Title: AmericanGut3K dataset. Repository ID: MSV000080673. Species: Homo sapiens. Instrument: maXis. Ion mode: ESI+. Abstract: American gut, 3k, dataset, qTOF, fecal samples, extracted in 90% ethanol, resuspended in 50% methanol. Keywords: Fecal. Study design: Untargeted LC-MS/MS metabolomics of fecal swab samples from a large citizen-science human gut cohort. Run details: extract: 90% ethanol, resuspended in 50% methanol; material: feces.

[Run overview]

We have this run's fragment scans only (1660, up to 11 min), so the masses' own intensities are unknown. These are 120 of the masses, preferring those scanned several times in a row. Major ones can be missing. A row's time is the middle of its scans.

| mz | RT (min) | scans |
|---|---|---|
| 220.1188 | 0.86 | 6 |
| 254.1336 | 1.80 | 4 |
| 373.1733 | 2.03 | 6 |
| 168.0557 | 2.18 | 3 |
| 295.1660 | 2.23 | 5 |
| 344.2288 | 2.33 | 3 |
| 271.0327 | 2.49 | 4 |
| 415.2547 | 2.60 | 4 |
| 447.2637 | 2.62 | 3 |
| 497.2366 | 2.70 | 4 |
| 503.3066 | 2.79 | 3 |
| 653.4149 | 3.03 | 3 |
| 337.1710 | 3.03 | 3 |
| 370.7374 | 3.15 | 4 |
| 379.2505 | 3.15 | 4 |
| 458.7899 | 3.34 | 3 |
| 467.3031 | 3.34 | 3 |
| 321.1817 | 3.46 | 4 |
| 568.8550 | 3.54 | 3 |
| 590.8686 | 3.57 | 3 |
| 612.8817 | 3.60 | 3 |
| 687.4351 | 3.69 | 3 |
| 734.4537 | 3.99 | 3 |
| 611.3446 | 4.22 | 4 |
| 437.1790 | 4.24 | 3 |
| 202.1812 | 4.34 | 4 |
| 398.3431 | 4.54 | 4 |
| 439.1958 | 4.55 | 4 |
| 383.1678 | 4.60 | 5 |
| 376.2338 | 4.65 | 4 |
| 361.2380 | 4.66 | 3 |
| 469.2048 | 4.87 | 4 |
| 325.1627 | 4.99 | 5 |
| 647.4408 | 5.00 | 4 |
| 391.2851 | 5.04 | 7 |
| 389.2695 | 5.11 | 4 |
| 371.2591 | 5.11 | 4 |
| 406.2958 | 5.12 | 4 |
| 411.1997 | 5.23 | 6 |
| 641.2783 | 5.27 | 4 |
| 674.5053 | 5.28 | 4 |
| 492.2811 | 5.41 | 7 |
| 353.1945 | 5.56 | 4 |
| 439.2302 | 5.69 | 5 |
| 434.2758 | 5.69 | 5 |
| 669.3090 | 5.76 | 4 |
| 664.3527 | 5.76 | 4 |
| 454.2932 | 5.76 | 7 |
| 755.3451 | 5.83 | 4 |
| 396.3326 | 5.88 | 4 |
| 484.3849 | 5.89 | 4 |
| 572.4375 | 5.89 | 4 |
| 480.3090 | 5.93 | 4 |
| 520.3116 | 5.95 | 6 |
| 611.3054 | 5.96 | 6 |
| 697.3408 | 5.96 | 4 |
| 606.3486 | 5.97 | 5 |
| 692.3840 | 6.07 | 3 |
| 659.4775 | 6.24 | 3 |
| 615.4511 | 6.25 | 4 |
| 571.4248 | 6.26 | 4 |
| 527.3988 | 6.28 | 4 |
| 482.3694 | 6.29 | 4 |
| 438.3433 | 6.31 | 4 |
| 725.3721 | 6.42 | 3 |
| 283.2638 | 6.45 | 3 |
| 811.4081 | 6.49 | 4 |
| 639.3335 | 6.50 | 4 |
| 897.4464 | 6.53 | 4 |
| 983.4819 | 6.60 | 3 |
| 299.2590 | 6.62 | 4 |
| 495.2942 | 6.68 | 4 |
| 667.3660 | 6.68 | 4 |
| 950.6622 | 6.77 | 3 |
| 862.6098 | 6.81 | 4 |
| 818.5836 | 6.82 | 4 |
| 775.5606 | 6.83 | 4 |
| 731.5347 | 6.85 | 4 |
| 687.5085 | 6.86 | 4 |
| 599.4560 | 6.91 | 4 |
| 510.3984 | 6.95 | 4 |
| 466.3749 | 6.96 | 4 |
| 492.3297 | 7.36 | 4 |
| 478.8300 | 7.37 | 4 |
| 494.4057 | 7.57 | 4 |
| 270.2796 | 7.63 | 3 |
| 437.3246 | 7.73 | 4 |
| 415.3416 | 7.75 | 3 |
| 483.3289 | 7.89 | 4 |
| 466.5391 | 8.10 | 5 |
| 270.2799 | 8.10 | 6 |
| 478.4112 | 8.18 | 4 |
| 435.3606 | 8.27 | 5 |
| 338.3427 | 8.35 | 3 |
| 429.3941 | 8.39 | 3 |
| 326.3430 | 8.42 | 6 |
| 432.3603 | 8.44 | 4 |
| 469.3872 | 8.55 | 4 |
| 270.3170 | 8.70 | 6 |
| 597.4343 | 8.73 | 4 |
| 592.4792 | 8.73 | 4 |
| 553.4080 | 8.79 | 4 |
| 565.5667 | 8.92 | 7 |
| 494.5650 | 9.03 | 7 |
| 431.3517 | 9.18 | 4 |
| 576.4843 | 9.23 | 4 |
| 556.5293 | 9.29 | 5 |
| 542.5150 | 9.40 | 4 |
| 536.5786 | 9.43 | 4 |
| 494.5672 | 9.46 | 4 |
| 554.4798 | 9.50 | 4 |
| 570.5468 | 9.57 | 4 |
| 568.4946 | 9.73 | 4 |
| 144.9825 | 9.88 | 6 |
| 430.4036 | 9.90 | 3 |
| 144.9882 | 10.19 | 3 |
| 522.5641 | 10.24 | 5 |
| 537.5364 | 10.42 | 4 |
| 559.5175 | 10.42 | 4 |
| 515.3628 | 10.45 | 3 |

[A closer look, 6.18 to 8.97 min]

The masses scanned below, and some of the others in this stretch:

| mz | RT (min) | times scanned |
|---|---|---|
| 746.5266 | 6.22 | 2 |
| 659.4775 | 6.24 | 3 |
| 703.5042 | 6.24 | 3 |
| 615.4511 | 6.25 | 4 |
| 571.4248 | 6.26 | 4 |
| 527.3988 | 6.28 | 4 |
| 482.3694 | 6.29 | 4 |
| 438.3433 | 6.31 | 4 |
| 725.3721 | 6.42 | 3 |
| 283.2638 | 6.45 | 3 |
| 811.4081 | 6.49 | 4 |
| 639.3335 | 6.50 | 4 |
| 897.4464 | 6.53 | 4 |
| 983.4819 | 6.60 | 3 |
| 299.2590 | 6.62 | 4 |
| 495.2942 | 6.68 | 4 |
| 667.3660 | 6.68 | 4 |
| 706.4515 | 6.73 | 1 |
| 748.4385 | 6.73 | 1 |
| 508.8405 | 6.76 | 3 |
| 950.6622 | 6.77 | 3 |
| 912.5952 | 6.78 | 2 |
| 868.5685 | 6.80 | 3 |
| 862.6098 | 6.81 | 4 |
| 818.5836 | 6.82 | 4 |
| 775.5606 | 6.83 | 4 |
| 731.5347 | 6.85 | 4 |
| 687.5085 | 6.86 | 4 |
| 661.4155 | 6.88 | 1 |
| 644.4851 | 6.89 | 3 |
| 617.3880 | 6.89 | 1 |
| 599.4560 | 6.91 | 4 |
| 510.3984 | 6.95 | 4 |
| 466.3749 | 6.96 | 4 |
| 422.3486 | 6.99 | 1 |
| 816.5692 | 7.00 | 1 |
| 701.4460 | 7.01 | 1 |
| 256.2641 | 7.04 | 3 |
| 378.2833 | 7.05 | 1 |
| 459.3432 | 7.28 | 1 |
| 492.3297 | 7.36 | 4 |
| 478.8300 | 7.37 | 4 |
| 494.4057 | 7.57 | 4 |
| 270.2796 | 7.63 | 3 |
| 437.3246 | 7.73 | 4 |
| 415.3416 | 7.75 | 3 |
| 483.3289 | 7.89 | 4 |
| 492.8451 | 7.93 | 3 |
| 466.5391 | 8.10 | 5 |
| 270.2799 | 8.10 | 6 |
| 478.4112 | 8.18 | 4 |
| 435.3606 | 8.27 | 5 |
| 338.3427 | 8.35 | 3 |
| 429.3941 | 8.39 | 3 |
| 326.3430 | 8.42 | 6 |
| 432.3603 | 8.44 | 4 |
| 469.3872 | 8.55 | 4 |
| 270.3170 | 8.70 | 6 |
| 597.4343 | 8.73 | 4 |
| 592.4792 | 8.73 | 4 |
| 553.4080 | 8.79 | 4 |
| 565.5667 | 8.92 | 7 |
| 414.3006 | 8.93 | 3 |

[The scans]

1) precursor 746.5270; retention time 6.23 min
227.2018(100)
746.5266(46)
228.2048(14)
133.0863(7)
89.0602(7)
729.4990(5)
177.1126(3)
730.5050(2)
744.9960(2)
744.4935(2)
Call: Ion formula probably C36H76NO14+. This scan alone may not settle the call.

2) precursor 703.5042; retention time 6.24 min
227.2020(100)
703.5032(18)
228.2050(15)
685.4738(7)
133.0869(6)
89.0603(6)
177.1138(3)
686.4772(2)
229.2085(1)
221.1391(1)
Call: Ion formula probably C34H72NO13+. What was isolated is the M+1 isotope of that ion.

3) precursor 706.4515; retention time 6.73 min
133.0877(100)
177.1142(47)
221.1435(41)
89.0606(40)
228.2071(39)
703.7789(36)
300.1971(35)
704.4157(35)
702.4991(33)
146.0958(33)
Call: Small ions: 146.0958 C10H12N+, 89.0606 C4H9O2+. Commonly read as 89.0606 (polyethylene glycol unit), though other structures fit. No confident formula. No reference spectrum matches.

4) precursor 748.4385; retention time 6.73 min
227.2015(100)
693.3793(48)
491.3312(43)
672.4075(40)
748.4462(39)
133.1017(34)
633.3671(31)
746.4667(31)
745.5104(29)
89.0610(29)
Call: No confident formula. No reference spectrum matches.

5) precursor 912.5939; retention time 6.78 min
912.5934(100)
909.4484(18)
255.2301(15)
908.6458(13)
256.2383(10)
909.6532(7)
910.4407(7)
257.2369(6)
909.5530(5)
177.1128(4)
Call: Ion formula probably C49H87NO12P+. This scan alone may not settle the call.

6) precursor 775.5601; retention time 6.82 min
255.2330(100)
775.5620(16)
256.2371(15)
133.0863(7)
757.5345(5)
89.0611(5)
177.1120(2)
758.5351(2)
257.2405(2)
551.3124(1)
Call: Ion formula probably C39H81O14+. What was isolated is the M+2 isotope of that ion.

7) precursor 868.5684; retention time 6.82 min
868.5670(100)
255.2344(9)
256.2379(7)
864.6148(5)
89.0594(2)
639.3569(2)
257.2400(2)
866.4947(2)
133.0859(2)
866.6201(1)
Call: Small ions: 89.0594 C4H9O2+. Commonly read as 89.0594 (polyethylene glycol unit), though other structures fit. No confident formula. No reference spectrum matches.

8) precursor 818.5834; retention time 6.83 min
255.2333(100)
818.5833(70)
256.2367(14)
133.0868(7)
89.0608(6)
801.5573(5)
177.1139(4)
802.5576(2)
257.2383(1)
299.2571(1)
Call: Ion formula probably C40H84NO15+. This scan alone may not settle the call.

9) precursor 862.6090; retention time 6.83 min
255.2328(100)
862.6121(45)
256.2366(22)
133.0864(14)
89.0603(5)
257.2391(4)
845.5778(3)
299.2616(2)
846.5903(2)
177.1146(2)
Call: Likely CCCCCCCCCCCCCC(=O)OCCOCCOCCOCCOCCOCCOCCOCCOCCOCCOCCOCCOCCOCCO or a close isomer (C42H84O16, [M+NH4]+). Likely class: Fatty Acyls.
Annotated peaks:
  862.6121 C42H88NO16+ precursor
  255.2328 C16H31O2+
  89.0603 C4H9O2+

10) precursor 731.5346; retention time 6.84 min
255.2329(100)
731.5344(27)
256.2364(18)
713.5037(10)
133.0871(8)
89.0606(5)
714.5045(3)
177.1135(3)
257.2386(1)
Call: Ion formula probably C37H77O13+. What was isolated is the M+2 isotope of that ion.

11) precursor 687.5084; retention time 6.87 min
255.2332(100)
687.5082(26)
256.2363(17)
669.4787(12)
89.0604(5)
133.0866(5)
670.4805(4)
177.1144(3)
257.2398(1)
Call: Ion formula probably C35H73O12+. What was isolated is the M+2 isotope of that ion.

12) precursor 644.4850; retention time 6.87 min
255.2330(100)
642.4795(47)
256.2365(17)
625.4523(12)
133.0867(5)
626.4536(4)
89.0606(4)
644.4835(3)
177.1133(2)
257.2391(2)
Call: Ion formula probably C34H71KNO7+. Another ion of the same compound would help confirm this.
Annotated peaks:
  255.2330 C16H31O2+

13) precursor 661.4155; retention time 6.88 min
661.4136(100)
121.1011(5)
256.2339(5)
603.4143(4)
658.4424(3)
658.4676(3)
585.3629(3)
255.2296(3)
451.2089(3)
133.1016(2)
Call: The ion is C32H62NaO12+. This scan alone may not settle the call.

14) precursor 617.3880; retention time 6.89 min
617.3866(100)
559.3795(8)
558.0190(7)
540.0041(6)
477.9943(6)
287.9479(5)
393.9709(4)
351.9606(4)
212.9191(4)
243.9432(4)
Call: Ion formula probably C30H58NaO11+. This scan alone may not settle the call.

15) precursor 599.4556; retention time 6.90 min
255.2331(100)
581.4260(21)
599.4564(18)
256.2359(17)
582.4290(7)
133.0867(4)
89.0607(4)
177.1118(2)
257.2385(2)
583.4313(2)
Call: Ion formula probably C31H65O10+. What was isolated is the M+2 isotope of that ion.

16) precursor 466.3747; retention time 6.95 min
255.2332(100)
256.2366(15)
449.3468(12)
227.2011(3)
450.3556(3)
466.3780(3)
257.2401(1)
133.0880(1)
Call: Ion formula probably C24H52NO7+. This scan alone may not settle the call.

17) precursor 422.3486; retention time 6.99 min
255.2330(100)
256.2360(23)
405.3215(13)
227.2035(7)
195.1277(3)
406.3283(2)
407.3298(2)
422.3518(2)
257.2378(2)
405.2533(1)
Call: The ion is C22H48NO6+. Some main peaks are unassigned, so the spectrum may be mixed.

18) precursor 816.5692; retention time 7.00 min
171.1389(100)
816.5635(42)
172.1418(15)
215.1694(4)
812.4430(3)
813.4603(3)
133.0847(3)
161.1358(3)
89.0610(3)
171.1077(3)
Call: The ion is C40H82NO15+. This scan alone may not settle the call.

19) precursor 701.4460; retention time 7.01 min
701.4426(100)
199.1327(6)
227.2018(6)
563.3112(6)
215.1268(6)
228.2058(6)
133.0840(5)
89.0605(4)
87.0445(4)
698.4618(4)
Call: Ion formula probably C35H66NaO12+. Another ion of the same compound would help confirm this.

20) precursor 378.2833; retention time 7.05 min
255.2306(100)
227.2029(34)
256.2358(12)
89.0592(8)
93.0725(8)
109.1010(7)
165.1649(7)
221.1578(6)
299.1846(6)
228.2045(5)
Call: Likely formula C19H36O6 ([M+NH4]+, ion C19H40NO6+). This scan alone may not settle the call.
Candidates for C19H36O6 [M+NH4]+, with the chance of each:
  27% 3-[2-(2-dodecanoyloxyethoxy)ethoxy]propanoic acid, CCCCCCCCCCCC(=O)OCCOCCOCCC(=O)O
  11% 2-[2-(2-methoxy-2-oxoethoxy)ethoxy]ethyl dodecanoate, CCCCCCCCCCCC(=O)OCCOCCOCC(=O)OC
  62% something else
Annotated peaks:
  255.2306 C16H31O2+
  109.1010 C8H13+
  89.0592 C4H9O2+

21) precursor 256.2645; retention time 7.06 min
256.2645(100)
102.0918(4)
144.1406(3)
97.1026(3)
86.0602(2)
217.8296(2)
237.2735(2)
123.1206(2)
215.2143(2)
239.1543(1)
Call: The ion is C16H34NO+. This scan alone may not settle the call.

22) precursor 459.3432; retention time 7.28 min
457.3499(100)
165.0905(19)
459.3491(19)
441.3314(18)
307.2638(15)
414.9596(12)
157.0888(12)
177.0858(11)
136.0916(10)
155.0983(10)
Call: Ion formula probably C29H47O4+. This scan alone may not settle the call. Some main peaks are unassigned, so the spectrum may be mixed.

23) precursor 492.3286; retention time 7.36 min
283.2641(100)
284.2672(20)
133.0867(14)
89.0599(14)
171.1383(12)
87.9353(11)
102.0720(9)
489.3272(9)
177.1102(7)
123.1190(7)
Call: Ion formula probably C28H46NO6+. This scan alone may not settle the call.
Annotated peaks:
  283.2641 C18H35O2+
  171.1383 C10H19O2+

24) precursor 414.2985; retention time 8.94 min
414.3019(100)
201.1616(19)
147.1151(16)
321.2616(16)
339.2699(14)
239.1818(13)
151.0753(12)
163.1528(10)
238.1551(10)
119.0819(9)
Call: Ion formula probably C26H40NO3+. This scan alone may not settle the call.

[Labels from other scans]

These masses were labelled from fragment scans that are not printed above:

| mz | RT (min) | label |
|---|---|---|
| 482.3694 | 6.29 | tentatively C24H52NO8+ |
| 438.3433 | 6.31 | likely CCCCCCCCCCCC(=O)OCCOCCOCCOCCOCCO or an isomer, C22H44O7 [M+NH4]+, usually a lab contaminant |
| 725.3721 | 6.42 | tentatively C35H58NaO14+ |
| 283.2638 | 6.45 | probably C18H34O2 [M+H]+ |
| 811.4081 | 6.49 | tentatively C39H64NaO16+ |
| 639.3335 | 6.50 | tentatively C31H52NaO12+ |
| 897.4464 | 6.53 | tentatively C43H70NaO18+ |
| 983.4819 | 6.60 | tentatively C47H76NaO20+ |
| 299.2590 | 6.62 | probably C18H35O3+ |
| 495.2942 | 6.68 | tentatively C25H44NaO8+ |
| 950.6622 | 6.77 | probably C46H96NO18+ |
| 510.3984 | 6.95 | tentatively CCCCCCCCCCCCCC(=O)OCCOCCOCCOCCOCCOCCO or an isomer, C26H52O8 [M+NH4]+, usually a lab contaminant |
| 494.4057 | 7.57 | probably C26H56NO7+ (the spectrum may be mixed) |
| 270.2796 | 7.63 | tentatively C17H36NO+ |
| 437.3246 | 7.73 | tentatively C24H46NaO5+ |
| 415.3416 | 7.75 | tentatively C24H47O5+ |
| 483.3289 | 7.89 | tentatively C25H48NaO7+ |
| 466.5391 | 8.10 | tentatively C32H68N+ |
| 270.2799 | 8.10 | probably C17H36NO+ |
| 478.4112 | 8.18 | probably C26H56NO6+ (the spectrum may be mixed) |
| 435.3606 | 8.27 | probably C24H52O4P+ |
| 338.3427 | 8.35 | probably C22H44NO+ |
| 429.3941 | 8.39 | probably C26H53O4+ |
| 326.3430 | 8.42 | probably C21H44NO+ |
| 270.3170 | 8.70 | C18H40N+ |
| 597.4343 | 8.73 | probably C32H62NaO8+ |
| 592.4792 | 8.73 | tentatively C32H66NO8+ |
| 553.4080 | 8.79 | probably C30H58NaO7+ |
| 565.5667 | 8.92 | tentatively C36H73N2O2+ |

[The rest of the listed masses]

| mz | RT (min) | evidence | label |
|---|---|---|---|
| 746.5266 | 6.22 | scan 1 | tentatively C36H76NO14+ |
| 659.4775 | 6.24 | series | probably an ethoxylated polymer, one of a series 44.026 Da apart in neutral mass |
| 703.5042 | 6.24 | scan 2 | perhaps an isotope peak of C34H72NO13+, in a PEG-type series, so probably a contaminant |
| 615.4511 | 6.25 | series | probably an ethoxylated polymer, one of a series 44.026 Da apart in neutral mass |
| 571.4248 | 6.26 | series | probably an ethoxylated polymer, one of a series 44.026 Da apart in neutral mass |
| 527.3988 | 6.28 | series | probably an ethoxylated polymer, one of a series 44.026 Da apart in neutral mass |
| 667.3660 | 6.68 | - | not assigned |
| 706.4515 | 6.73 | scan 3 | not assigned |
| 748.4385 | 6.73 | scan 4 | not assigned |
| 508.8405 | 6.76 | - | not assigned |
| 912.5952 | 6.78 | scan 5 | tentatively C49H87NO12P+ |
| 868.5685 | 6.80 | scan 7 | not assigned |
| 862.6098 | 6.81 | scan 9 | likely CCCCCCCCCCCCCC(=O)OCCOCCOCCOCCOCCOCCOCCOCCOCCOCCOCCOCCOCCOCCO or an isomer, C42H84O16 [M+NH4]+, usually a lab contaminant |
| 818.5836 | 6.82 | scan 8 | tentatively C40H84NO15+ |
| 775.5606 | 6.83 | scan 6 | perhaps an isotope peak of C39H81O14+ |
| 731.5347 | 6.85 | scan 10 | perhaps an isotope peak of C37H77O13+ |
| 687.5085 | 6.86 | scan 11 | perhaps an isotope peak of C35H73O12+ |
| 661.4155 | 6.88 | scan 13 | probably C32H62NaO12+ |
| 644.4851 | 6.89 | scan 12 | tentatively C34H71KNO7+ |
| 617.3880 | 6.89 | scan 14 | tentatively C30H58NaO11+ |
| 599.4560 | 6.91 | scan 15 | perhaps an isotope peak of C31H65O10+ |
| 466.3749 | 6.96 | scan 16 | tentatively C24H52NO7+ |
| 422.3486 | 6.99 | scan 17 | probably C22H48NO6+ (the spectrum may be mixed) |
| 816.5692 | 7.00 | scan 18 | probably C40H82NO15+ |
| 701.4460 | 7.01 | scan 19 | tentatively C35H66NaO12+ |
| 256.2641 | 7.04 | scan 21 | probably C16H34NO+ |
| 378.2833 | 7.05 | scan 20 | probably C19H36O6 [M+NH4]+ |
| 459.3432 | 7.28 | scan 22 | tentatively C29H47O4+ (the spectrum may be mixed) |
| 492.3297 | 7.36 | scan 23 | tentatively C28H46NO6+ |
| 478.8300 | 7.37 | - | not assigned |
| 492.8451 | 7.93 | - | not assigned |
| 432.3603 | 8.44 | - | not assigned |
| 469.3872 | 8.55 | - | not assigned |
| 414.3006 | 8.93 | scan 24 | tentatively C26H40NO3+ |